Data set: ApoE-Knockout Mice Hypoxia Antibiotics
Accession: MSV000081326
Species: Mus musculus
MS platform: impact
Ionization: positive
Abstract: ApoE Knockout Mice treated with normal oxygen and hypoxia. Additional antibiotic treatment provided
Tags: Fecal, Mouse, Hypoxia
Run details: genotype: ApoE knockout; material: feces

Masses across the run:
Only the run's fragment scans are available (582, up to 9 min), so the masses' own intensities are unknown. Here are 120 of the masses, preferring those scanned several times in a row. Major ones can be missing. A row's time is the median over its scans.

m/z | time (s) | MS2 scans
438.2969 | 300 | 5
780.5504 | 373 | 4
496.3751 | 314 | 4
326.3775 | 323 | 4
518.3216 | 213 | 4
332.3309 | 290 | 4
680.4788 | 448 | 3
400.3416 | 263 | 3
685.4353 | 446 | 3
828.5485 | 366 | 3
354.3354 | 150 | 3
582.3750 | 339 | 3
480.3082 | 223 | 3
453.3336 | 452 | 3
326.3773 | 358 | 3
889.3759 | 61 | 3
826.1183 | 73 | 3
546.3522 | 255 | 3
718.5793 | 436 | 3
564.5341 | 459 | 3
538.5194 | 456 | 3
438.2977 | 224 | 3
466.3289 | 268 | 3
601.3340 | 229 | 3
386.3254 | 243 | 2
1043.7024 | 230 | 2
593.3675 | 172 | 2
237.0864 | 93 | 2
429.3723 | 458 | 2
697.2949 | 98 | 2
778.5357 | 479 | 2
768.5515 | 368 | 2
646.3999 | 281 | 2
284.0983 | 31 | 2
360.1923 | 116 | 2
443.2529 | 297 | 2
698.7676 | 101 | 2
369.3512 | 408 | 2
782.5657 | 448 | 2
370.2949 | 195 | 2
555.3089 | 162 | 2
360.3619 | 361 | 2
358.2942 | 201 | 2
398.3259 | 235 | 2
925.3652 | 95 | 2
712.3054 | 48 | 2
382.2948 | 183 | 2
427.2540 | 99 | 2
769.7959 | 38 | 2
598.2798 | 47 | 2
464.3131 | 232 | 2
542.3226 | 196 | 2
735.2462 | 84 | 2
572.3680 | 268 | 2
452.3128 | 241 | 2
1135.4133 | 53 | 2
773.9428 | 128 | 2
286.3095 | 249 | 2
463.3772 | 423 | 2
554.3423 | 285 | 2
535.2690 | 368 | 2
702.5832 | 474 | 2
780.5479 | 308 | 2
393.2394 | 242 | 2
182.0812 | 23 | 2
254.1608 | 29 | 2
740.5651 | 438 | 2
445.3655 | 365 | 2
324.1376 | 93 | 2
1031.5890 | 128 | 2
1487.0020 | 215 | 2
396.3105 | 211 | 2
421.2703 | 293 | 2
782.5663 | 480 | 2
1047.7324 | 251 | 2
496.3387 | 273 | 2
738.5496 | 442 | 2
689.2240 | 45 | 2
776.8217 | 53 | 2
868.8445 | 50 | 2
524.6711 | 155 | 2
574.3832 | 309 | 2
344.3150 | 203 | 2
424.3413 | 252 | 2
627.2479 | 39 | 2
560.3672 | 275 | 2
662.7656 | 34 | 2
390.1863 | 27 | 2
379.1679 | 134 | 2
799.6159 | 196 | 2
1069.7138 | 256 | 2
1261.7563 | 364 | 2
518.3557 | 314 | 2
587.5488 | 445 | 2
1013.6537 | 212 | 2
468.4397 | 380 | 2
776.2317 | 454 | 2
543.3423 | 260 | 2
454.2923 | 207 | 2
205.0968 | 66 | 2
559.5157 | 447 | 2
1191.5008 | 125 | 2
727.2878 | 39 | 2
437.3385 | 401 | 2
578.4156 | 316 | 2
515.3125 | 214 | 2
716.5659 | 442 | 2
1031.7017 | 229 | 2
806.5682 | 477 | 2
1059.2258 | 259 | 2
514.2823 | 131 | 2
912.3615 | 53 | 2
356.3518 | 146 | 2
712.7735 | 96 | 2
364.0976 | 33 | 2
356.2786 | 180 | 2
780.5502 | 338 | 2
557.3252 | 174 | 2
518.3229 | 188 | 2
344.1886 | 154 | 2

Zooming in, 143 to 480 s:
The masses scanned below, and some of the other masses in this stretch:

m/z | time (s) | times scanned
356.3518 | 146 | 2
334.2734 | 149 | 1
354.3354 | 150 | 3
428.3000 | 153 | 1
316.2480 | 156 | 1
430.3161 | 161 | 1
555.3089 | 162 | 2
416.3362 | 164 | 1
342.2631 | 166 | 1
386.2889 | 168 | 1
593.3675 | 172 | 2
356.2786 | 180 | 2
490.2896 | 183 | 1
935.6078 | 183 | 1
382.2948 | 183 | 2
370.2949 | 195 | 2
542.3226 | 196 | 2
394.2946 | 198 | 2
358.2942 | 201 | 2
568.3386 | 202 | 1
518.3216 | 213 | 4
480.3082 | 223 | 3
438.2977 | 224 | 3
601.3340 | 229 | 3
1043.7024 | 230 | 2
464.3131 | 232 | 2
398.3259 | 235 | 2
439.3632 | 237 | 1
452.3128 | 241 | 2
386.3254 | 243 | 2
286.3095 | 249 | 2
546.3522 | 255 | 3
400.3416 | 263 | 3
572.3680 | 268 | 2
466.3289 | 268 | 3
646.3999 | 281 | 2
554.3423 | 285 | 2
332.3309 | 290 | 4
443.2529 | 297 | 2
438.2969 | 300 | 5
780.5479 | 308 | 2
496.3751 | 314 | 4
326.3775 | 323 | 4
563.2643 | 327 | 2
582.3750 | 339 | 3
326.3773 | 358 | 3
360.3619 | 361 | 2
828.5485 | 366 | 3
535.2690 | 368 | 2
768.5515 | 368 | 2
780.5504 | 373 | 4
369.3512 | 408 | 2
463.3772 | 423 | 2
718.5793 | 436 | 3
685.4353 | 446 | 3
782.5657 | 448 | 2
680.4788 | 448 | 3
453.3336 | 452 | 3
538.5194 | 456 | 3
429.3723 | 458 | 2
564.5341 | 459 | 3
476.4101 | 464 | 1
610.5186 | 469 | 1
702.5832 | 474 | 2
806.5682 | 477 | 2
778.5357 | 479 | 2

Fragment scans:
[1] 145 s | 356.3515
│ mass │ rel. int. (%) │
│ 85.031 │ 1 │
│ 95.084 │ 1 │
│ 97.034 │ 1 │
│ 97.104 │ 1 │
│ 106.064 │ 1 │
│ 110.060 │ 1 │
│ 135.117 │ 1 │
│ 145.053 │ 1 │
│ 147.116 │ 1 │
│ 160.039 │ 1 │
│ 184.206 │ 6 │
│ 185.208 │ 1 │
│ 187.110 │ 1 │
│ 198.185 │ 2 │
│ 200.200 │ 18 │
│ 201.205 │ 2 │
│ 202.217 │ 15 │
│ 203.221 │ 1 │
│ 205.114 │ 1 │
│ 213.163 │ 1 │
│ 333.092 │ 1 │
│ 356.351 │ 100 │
Composition C22H46NO2+; not identified further.
Peak formulas, by exact mass: 135.117 C10H15+; 184.206 C12H26N+; 198.185 C12H24NO+; 200.200 C12H26NO+; 202.217 C12H28NO+; 356.351 C22H46NO2+ precursor

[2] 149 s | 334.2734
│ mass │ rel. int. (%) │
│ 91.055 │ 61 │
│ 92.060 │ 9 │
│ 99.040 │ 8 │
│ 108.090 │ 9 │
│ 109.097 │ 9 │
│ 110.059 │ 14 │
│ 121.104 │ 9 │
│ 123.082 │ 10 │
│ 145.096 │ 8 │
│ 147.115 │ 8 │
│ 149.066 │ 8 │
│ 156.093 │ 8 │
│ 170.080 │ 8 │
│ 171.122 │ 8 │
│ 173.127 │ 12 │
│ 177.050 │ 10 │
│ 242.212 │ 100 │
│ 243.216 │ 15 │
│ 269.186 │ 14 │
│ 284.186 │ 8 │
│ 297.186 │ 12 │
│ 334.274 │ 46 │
Composition C21H36NO2+; not identified further.
Peak formulas, by exact mass: 91.055 C7H7+; 242.212 C14H28NO2+ loss of C7H8; 334.274 C21H36NO2+ precursor
Chance of each structure for C21H32O2 [M+NH4]+: 0.07 5beta-pregnan-3,20-dione, CC(=O)C1CCC2C3CCC4CC(=O)CCC4(C)C3CCC12C; 0.05 pregnenolone, CC(=O)C1CCC2C3CC=C4CC(O)CCC4(C)C3CCC12C; 0.88 not listed

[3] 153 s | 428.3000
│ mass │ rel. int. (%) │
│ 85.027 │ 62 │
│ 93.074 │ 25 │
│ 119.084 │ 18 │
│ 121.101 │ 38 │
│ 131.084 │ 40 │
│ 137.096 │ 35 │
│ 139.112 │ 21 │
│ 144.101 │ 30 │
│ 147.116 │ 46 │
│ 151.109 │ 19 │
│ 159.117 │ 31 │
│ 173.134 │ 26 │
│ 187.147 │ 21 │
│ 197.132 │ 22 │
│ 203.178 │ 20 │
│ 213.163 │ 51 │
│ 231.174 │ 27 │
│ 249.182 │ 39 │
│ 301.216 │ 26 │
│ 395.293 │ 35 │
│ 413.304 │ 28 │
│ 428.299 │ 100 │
Lipid: CAR 16:2;O2 (C23H41NO6, [M+H]+).
Peak formulas, by exact mass: 121.101 C9H13+; 137.096 C9H13O+; 139.112 C9H15O+; 147.116 C11H15+; 159.117 C12H15+; 187.147 C14H19+; 197.132 C15H17+; 203.178 C15H23+; 213.163 C16H21+; 231.174 C16H23O+; 301.216 C20H29O2+; 428.299 C23H42NO6+ precursor

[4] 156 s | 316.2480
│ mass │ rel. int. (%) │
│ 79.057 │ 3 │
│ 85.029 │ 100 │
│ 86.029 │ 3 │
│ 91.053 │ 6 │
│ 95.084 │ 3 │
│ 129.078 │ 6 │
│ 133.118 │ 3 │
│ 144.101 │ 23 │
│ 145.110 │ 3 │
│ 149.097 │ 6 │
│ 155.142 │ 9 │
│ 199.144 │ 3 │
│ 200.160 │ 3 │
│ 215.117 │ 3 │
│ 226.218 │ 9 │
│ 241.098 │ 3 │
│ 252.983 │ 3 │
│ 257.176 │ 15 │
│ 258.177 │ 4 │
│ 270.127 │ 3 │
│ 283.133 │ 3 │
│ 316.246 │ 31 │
Level 3: CAR 10:0 | C17H33NO4 | [M+H]+.
Peak formulas, by exact mass: 85.029 C4H5O2+; 144.101 C7H14NO2+; 149.097 C10H13O+; 155.142 C10H19O+; 257.176 C14H25O4+ loss of C3H9N; 316.246 C17H34NO4+ precursor

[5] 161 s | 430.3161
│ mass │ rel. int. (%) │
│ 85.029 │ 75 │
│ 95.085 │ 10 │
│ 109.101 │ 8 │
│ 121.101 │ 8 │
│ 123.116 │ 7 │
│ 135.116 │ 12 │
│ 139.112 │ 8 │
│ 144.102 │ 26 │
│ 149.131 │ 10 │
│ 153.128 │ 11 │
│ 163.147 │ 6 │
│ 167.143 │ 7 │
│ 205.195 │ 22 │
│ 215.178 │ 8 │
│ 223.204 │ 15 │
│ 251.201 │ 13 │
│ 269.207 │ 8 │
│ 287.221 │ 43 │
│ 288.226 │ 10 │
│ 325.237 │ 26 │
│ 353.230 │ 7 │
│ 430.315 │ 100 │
acylcarnitine; CAR 16:1;O2; C23H43NO6; [M+H]+.
Peak formulas, by exact mass: 85.029 C4H5O2+; 95.085 C7H11+; 109.101 C8H13+; 121.101 C9H13+; 123.116 C9H15+; 135.116 C10H15+; 139.112 C9H15O+; 144.102 C7H14NO2+; 149.131 C11H17+; 153.128 C10H17O+; 163.147 C12H19+; 167.143 C11H19O+; 205.195 C15H25+; 215.178 C16H23+; 223.204 C15H27O+; 251.201 C16H27O2+; 287.221 C16H31O4+; 325.237 C19H33O4+; 353.230 C20H33O5+; 430.315 C23H44NO6+ precursor

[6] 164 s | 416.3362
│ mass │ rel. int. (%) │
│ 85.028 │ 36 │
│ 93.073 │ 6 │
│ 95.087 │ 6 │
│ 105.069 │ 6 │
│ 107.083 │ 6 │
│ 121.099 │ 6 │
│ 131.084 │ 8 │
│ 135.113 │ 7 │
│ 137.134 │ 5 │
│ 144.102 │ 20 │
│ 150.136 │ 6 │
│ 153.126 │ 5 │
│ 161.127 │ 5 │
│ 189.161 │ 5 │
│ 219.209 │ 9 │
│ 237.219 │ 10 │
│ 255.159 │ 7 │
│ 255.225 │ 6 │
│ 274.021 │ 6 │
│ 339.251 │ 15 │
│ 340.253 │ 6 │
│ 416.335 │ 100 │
Lipid: CAR 16:0;O (C23H45NO5, [M+H]+). The places of the oxygens and of any double bond are not determined.
Peak formulas, by exact mass: 85.028 C4H5O2+; 105.069 C8H9+; 144.102 C7H14NO2+; 219.209 C16H27+; 339.251 C20H35O4+; 416.335 C23H46NO5+ precursor

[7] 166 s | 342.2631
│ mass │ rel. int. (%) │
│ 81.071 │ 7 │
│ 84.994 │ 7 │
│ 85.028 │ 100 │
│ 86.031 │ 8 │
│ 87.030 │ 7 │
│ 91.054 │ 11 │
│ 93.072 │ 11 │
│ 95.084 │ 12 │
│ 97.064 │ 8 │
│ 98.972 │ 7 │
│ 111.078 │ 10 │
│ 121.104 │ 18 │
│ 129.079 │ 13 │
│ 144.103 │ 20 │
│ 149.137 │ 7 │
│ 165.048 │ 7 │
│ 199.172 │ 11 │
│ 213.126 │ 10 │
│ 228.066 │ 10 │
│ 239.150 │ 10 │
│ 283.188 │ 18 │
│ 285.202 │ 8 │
Lipid: CAR 12:1 (C19H35NO4, [M+H]+). The chain is known only by its carbons and double bonds.
Peak formulas, by exact mass: 81.071 C6H9+; 85.028 C4H5O2+; 91.054 C7H7+; 97.064 C6H9O+

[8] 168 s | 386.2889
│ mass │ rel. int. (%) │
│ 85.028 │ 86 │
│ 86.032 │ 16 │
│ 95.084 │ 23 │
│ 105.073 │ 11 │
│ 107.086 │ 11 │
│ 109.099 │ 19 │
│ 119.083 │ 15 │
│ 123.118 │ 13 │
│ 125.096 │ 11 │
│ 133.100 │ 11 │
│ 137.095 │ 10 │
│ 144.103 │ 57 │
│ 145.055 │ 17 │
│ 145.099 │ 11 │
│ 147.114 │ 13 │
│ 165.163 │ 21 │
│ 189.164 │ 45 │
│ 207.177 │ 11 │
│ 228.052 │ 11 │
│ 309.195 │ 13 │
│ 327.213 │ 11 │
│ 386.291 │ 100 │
Fragments are those of a acylcarnitine. Mass fits CAR 14:1;O, C21H39NO5, as [M+H]+.
Peak formulas, by exact mass: 85.028 C4H5O2+; 107.086 C8H11+; 125.096 C8H13O+; 133.100 C10H13+; 144.103 C7H14NO2+; 165.163 C12H21+; 189.164 C14H21+; 386.291 C21H40NO5+ precursor

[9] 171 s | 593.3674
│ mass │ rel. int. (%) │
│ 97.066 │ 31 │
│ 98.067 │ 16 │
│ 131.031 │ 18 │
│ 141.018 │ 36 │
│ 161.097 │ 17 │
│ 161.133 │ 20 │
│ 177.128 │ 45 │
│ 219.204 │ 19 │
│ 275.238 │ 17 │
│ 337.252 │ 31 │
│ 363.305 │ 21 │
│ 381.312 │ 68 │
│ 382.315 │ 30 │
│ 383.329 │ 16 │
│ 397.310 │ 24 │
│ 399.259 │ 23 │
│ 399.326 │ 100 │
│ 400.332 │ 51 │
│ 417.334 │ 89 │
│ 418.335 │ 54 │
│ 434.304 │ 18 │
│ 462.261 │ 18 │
Composition C33H53O9+; not identified further. Class: Steroids and steroid derivatives.
Peak formulas, by exact mass: 97.066 C6H9O+; 141.018 C6H5O4+; 177.128 C12H17O+; 275.238 C19H31O+; 337.252 C24H33O+; 363.305 C27H39+; 383.329 C27H43O+; 397.310 C27H41O2+; 399.259 C18H39O9+; 399.326 C27H43O2+; 400.332 C27H44O2+•; 417.334 C27H45O3+; 434.304 C26H42O5+•; 462.261 C26H38O7+•

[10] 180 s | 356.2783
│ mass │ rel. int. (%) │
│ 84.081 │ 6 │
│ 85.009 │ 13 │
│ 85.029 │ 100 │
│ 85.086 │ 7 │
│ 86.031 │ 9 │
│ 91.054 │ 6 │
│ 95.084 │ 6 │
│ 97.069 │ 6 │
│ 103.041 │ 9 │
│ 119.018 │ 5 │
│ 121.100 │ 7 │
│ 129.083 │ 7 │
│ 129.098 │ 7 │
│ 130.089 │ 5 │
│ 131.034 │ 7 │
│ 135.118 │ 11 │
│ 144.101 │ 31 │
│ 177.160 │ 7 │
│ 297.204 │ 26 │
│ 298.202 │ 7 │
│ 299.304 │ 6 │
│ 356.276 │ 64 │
acylcarnitine; CAR 13:1; C20H37NO4; [M+H]+. Double-bond position and branching are not determined.
Peak formulas, by exact mass: 84.081 C5H10N+; 85.029 C4H5O2+; 91.054 C7H7+; 121.100 C9H13+; 131.034 C5H7O4+; 135.118 C10H15+; 298.202 C16H28NO4+ loss of C4H10; 356.276 C20H38NO4+ precursor

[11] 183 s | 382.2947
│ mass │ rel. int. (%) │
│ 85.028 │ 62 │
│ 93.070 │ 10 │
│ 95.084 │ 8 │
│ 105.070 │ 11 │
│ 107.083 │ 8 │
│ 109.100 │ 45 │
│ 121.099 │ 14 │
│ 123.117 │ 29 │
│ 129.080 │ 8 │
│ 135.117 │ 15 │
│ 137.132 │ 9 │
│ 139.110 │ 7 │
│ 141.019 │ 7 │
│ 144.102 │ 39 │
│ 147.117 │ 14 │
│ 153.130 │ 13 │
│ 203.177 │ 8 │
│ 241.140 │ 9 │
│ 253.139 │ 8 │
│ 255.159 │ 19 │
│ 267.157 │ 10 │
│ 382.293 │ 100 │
Composition C22H40NO4+; not identified further.
Peak formulas, by exact mass: 85.028 C4H5O2+; 93.070 C7H9+; 95.084 C7H11+; 105.070 C8H9+; 123.117 C9H15+; 135.117 C10H15+; 137.132 C10H17+; 144.102 C7H14NO2+; 147.117 C11H15+; 255.159 C14H23O4+; 382.293 C22H40NO4+ precursor

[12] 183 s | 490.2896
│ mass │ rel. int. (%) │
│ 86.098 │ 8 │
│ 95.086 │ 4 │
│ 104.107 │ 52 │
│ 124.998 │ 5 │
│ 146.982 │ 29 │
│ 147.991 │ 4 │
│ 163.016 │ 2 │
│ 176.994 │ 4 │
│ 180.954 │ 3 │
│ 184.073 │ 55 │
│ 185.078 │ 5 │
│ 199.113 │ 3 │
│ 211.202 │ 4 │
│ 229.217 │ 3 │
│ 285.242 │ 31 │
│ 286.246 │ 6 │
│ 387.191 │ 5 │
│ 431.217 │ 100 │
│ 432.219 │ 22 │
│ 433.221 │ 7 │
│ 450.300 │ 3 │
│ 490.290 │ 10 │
C22H46NO7P, [M+Na]+: LPC 14:0 or an isomer (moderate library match). Class: lysophosphatidylcholine.
Peak formulas, by exact mass: 95.086 C7H11+; 104.107 C5H14NO+; 146.982 C2H5NaO4P+; 285.242 C17H33O3+; 387.191 C17H33NaO6P+; 431.217 C19H37NaO7P+ loss of C3H9N; 490.290 C22H46NNaO7P+ precursor

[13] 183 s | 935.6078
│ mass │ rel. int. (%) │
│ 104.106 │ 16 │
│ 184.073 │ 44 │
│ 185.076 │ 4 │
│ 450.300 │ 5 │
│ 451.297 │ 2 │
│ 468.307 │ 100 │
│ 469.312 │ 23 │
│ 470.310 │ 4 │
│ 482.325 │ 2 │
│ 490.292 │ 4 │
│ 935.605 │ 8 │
Appears at about the same time as scan 12, and the two masses fit one molecule, C22H46NO7P, as [M+Na]+ there and [2M+H]+ here. The ion is then C44H93N2O14P2+.
Peak formulas, by exact mass: 104.106 C5H14NO+; 184.073 C5H15NO4P+; 468.307 C22H47NO7P+; 935.605 C44H93N2O14P2+ precursor

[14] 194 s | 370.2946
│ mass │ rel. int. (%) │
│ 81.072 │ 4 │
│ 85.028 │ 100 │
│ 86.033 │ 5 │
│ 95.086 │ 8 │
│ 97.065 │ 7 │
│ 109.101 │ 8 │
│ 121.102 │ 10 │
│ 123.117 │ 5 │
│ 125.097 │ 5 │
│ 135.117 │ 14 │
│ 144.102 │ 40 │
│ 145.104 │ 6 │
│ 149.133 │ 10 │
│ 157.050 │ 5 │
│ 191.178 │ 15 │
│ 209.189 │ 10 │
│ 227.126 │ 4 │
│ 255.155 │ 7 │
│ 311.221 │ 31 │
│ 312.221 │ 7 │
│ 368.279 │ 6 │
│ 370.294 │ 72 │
Fragments are those of a acylcarnitine. Mass fits CAR 14:1, C21H39NO4, as [M+H]+. Double-bond position and branching are not determined.
Peak formulas, by exact mass: 85.028 C4H5O2+; 95.086 C7H11+; 97.065 C6H9O+; 109.101 C8H13+; 123.117 C9H15+; 135.117 C10H15+; 144.102 C7H14NO2+; 149.133 C11H17+; 157.050 C7H9O4+; 209.189 C14H25O+; 227.126 C12H19O4+; 311.221 C18H31O4+ loss of C3H9N; 370.294 C21H40NO4+ precursor

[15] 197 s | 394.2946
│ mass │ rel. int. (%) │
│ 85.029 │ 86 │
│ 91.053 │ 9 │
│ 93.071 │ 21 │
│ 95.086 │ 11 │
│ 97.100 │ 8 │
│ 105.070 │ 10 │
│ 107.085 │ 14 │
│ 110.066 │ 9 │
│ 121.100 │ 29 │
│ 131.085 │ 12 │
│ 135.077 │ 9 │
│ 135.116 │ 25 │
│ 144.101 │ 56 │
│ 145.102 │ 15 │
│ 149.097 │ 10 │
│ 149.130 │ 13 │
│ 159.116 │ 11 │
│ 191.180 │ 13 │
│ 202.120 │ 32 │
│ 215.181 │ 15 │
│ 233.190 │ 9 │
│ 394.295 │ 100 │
Composition C23H40NO4+; not identified further. Class: Fatty Acyls.
Peak formulas, by exact mass: 85.029 C4H5O2+; 95.086 C7H11+; 97.100 C7H13+; 105.070 C8H9+; 107.085 C8H11+; 121.100 C9H13+; 131.085 C10H11+; 135.116 C10H15+; 144.101 C7H14NO2+; 191.180 C14H23+; 233.190 C16H25O+; 394.295 C23H40NO4+ precursor

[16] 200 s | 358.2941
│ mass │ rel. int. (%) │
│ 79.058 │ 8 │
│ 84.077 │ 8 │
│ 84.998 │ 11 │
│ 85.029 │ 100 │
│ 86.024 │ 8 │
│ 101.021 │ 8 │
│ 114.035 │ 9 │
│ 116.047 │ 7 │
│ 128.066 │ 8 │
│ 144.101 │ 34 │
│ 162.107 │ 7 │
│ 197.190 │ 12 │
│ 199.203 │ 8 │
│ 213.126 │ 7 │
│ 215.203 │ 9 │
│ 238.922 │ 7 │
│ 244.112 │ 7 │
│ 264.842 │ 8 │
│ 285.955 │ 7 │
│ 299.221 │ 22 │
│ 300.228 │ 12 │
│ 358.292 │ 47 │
acylcarnitine; CAR 13:0; C20H39NO4; [M+H]+. The spectrum gives chain length, not branching or attachment site.
Peak formulas, by exact mass: 85.029 C4H5O2+; 86.024 C3H4NO2+; 144.101 C7H14NO2+; 197.190 C13H25O+; 299.221 C17H31O4+ loss of C3H9N; 358.292 C20H40NO4+ precursor

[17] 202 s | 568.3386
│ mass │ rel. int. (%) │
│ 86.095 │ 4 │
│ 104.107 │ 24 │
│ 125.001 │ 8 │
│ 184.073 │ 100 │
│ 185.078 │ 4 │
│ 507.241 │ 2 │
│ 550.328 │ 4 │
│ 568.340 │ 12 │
lysophosphatidylcholine; LPC 22:6; C30H50NO7P; [M+H]+. Double-bond position and branching are not determined.
Peak formulas, by exact mass: 104.107 C5H14NO+; 184.073 C5H15NO4P+; 550.328 C30H49NO6P+ loss of H2O; 568.340 C30H51NO7P+ precursor

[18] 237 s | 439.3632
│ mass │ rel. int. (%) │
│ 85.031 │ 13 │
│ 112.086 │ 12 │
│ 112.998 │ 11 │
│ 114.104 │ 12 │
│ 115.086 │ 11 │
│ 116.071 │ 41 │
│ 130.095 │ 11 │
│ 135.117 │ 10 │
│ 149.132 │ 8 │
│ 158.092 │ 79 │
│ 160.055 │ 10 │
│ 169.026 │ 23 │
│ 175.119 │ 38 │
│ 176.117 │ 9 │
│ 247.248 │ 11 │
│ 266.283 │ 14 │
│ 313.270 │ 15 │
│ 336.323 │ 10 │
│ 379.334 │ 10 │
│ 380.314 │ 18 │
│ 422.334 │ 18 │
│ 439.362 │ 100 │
C24H46N4O3, [M+H]+: FA 18:1 amide of arginine or an isomer (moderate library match).
Peak formulas, by exact mass: 115.086 C5H11N2O+; 116.071 C5H10NO2+; 135.117 C10H15+; 149.132 C11H17+; 158.092 C6H12N3O2+; 175.119 C6H15N4O2+; 176.117 C10H14N3+; 247.248 C12H31N4O+; 439.362 C24H47N4O3+ precursor

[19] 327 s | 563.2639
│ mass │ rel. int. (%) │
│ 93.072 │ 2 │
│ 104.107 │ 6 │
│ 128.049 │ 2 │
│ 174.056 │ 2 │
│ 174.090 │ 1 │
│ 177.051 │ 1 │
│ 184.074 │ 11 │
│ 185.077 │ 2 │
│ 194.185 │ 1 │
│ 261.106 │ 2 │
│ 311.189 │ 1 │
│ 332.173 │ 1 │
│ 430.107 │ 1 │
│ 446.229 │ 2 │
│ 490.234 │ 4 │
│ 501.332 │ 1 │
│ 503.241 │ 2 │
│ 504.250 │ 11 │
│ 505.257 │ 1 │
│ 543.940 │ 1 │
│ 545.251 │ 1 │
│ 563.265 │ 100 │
C27H32FN10O3+ fits the precursor's mass; [M+H]+ of C27H31FN10O3. Structure not assigned.
Peak formulas, by exact mass: 104.107 C5H14NO+; 128.049 C9H6N+; 174.056 C7H9FNO3+; 261.106 C19H14F+; 490.234 C26H29FN7O2+ loss of CH3N3O; 503.241 C25H28FN10O+ loss of C2H4O2; 505.257 C25H30FN10O+ loss of C2H2O2; 545.251 C27H30FN10O2+ loss of H2O; 563.265 C27H32FN10O3+ precursor

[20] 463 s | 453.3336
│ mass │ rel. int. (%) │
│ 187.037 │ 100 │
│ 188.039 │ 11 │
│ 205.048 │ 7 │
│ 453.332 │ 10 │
Tentative composition C28H46NaO3+.
Peak formulas, by exact mass: 187.037 C9H8NaO3+; 453.332 C28H46NaO3+ precursor
Chance of each structure for C28H46O3 [M+Na]+: 0.11 Cc1c(O)cc2c(c1C=O)OC(C)(CCCC(C)CCCC(C)CCCC(C)C)CC2; 0.10 Cc1cc(O)c(C=O)c2c1OC(C)(CCCC(C)CCCC(C)CCCC(C)C)CC2; 0.06 CC(=O)c1c(O)ccc2c1OC(C)(CCCC(C)CCCC(C)CCCC(C)C)CC2; 0.04 CC(=O)c1cc2c(cc1O)OC(C)(CCCC(C)CCCC(C)CCCC(C)C)CC2; 0.69 not listed

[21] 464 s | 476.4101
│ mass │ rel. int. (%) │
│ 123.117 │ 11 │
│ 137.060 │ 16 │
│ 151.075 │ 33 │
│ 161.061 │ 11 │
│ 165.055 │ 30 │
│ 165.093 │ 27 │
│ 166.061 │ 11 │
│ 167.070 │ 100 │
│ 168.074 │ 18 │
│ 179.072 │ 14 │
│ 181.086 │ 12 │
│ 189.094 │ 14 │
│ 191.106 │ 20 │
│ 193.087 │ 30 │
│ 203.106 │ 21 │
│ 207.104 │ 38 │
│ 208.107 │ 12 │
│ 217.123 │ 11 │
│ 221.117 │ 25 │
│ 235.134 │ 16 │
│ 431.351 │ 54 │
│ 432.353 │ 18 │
Tentative composition C30H54NO3+. A better scan would help confirm this.
Peak formulas, by exact mass: 123.117 C9H15+; 137.060 C8H9O2+; 151.075 C9H11O2+; 165.055 C9H9O3+; 167.070 C9H11O3+; 181.086 C10H13O3+; 191.106 C12H15O2+; 193.087 C11H13O3+; 203.106 C13H15O2+; 217.123 C14H17O2+; 221.117 C13H17O3+; 235.134 C14H19O3+; 431.351 C28H47O3+ loss of C2H7N

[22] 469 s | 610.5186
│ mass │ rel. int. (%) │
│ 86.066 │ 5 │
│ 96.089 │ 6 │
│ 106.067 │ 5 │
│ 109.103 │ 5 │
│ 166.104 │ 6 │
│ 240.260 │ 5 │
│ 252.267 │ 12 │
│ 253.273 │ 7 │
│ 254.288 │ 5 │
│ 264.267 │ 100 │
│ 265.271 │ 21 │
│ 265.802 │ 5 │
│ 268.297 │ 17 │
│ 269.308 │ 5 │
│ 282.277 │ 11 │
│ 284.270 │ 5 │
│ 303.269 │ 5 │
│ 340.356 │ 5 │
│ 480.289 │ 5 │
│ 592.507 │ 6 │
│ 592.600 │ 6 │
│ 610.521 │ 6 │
A weak lead: Cer 40:7;O2, C40H67NO3, [M+H]+.
Peak formulas, by exact mass: 252.267 C17H34N+; 264.267 C18H34N+; 303.269 C21H35O+; 340.356 C22H46NO+; 592.507 C40H66NO2+ loss of H2O; 610.521 C40H68NO3+ precursor

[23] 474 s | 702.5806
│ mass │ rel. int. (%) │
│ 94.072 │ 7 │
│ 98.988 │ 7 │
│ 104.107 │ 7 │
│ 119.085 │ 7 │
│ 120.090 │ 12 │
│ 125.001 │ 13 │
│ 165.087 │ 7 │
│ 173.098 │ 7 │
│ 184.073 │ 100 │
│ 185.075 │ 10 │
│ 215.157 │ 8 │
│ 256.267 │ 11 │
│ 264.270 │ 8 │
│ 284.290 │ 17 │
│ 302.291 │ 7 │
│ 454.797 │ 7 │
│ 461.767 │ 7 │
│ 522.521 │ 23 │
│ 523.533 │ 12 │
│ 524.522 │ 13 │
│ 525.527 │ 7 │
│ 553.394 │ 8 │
Precursor loses C6H12O6 to 522.521. Small ions: 119.085 C9H11+, 104.107 C5H14NO+. No confident formula. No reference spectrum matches.

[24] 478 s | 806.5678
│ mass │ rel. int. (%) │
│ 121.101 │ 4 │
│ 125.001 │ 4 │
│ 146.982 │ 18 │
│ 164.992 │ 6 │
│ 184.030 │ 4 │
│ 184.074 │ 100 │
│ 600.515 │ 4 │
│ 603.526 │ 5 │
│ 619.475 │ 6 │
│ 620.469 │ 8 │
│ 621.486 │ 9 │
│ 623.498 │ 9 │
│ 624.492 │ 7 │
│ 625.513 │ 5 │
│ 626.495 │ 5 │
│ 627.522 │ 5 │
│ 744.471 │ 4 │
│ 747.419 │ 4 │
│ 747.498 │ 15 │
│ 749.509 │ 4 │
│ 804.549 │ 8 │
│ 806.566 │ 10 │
Probably PC 38:6, C46H80NO8P, as [M+H]+.
Peak formulas, by exact mass: 121.101 C9H13+; 184.074 C5H15NO4P+; 620.469 C33H67NO7P+; 626.495 C43H64NO2+; 747.498 C43H72O8P+ loss of C3H9N; 749.509 C43H74O8P+ loss of C3H7N; 806.566 C46H81NO8P+ precursor

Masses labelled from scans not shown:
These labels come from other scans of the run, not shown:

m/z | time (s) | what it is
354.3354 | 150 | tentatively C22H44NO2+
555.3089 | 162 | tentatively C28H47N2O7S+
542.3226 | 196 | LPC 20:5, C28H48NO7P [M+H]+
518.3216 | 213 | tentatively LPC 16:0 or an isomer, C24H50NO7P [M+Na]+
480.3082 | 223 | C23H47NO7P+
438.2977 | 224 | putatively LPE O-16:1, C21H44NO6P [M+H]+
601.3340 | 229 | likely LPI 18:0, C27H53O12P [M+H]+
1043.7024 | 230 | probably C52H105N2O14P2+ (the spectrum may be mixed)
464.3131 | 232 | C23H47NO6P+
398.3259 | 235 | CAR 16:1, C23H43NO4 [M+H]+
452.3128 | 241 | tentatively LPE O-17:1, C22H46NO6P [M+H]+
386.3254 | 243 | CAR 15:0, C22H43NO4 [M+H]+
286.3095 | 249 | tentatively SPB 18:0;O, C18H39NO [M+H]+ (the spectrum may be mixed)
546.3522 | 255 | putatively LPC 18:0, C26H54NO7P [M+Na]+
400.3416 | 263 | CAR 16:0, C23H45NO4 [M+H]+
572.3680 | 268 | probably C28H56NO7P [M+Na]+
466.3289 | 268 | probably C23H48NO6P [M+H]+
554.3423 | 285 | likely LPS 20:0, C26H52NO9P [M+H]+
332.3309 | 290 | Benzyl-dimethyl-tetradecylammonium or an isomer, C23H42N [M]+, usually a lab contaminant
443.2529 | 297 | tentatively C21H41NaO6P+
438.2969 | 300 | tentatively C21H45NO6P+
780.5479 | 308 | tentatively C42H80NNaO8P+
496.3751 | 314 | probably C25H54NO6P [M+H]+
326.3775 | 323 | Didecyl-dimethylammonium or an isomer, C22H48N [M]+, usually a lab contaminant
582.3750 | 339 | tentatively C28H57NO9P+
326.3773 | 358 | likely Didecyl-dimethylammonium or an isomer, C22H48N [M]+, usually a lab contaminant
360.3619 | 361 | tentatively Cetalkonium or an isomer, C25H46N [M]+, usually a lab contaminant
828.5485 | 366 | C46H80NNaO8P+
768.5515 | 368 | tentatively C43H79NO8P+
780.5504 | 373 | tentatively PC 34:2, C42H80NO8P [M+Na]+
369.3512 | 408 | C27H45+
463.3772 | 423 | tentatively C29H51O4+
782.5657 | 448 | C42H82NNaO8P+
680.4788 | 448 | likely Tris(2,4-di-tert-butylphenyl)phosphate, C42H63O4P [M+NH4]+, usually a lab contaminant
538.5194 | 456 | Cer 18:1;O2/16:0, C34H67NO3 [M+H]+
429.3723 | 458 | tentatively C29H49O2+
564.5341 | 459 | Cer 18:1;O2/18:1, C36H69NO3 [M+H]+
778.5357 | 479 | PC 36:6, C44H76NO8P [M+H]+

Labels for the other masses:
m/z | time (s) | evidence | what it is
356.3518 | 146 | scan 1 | C22H46NO2+
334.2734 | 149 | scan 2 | C21H36NO2+
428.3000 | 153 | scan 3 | CAR 16:2;O2, C23H41NO6 [M+H]+
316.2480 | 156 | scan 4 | CAR 10:0, C17H33NO4 [M+H]+
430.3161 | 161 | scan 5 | CAR 16:1;O2, C23H43NO6 [M+H]+
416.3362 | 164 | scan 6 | CAR 16:0;O, C23H45NO5 [M+H]+
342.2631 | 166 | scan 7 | CAR 12:1, C19H35NO4 [M+H]+
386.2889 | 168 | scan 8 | CAR 14:1;O, C21H39NO5 [M+H]+
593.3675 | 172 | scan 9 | C33H53O9+
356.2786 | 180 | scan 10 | CAR 13:1, C20H37NO4 [M+H]+
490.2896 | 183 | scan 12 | tentatively LPC 14:0 or an isomer, C22H46NO7P [M+Na]+
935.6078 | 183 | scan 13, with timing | probably [2M+H]+ of the molecule that gives 490.2896 (tentatively LPC 14:0 or an isomer)
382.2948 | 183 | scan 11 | C22H40NO4+
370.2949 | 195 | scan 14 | CAR 14:1, C21H39NO4 [M+H]+
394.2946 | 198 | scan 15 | C23H40NO4+
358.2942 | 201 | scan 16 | CAR 13:0, C20H39NO4 [M+H]+
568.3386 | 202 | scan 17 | LPC 22:6, C30H50NO7P [M+H]+
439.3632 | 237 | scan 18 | tentatively FA 18:1 amide of arginine or an isomer, C24H46N4O3 [M+H]+
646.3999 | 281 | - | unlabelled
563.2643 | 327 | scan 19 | probably C27H31FN10O3 [M+H]+
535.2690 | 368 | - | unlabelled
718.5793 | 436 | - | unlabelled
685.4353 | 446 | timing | probably [M+Na]+ of the molecule that gives 680.4788 (likely Tris(2,4-di-tert-butylphenyl)phosphate), usually a lab contaminant
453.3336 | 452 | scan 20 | tentatively C28H46NaO3+
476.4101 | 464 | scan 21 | tentatively C30H54NO3+
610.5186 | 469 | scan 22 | tentatively Cer 40:7;O2, C40H67NO3 [M+H]+
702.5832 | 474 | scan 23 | unlabelled
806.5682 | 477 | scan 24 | likely PC 38:6, C46H80NO8P [M+H]+

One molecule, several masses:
- At 183 s, 2 masses probably come from one molecule, tentatively LPC 14:0 or an isomer (C22H46NO7P): 490.2896 [M+Na]+ and 935.6078 [2M+H]+.
- At 448 s, 2 masses probably come from one molecule, likely Tris(2,4-di-tert-butylphenyl)phosphate (C42H63O4P), usually a lab contaminant: 680.4788 [M+NH4]+ and 685.4353 [M+Na]+.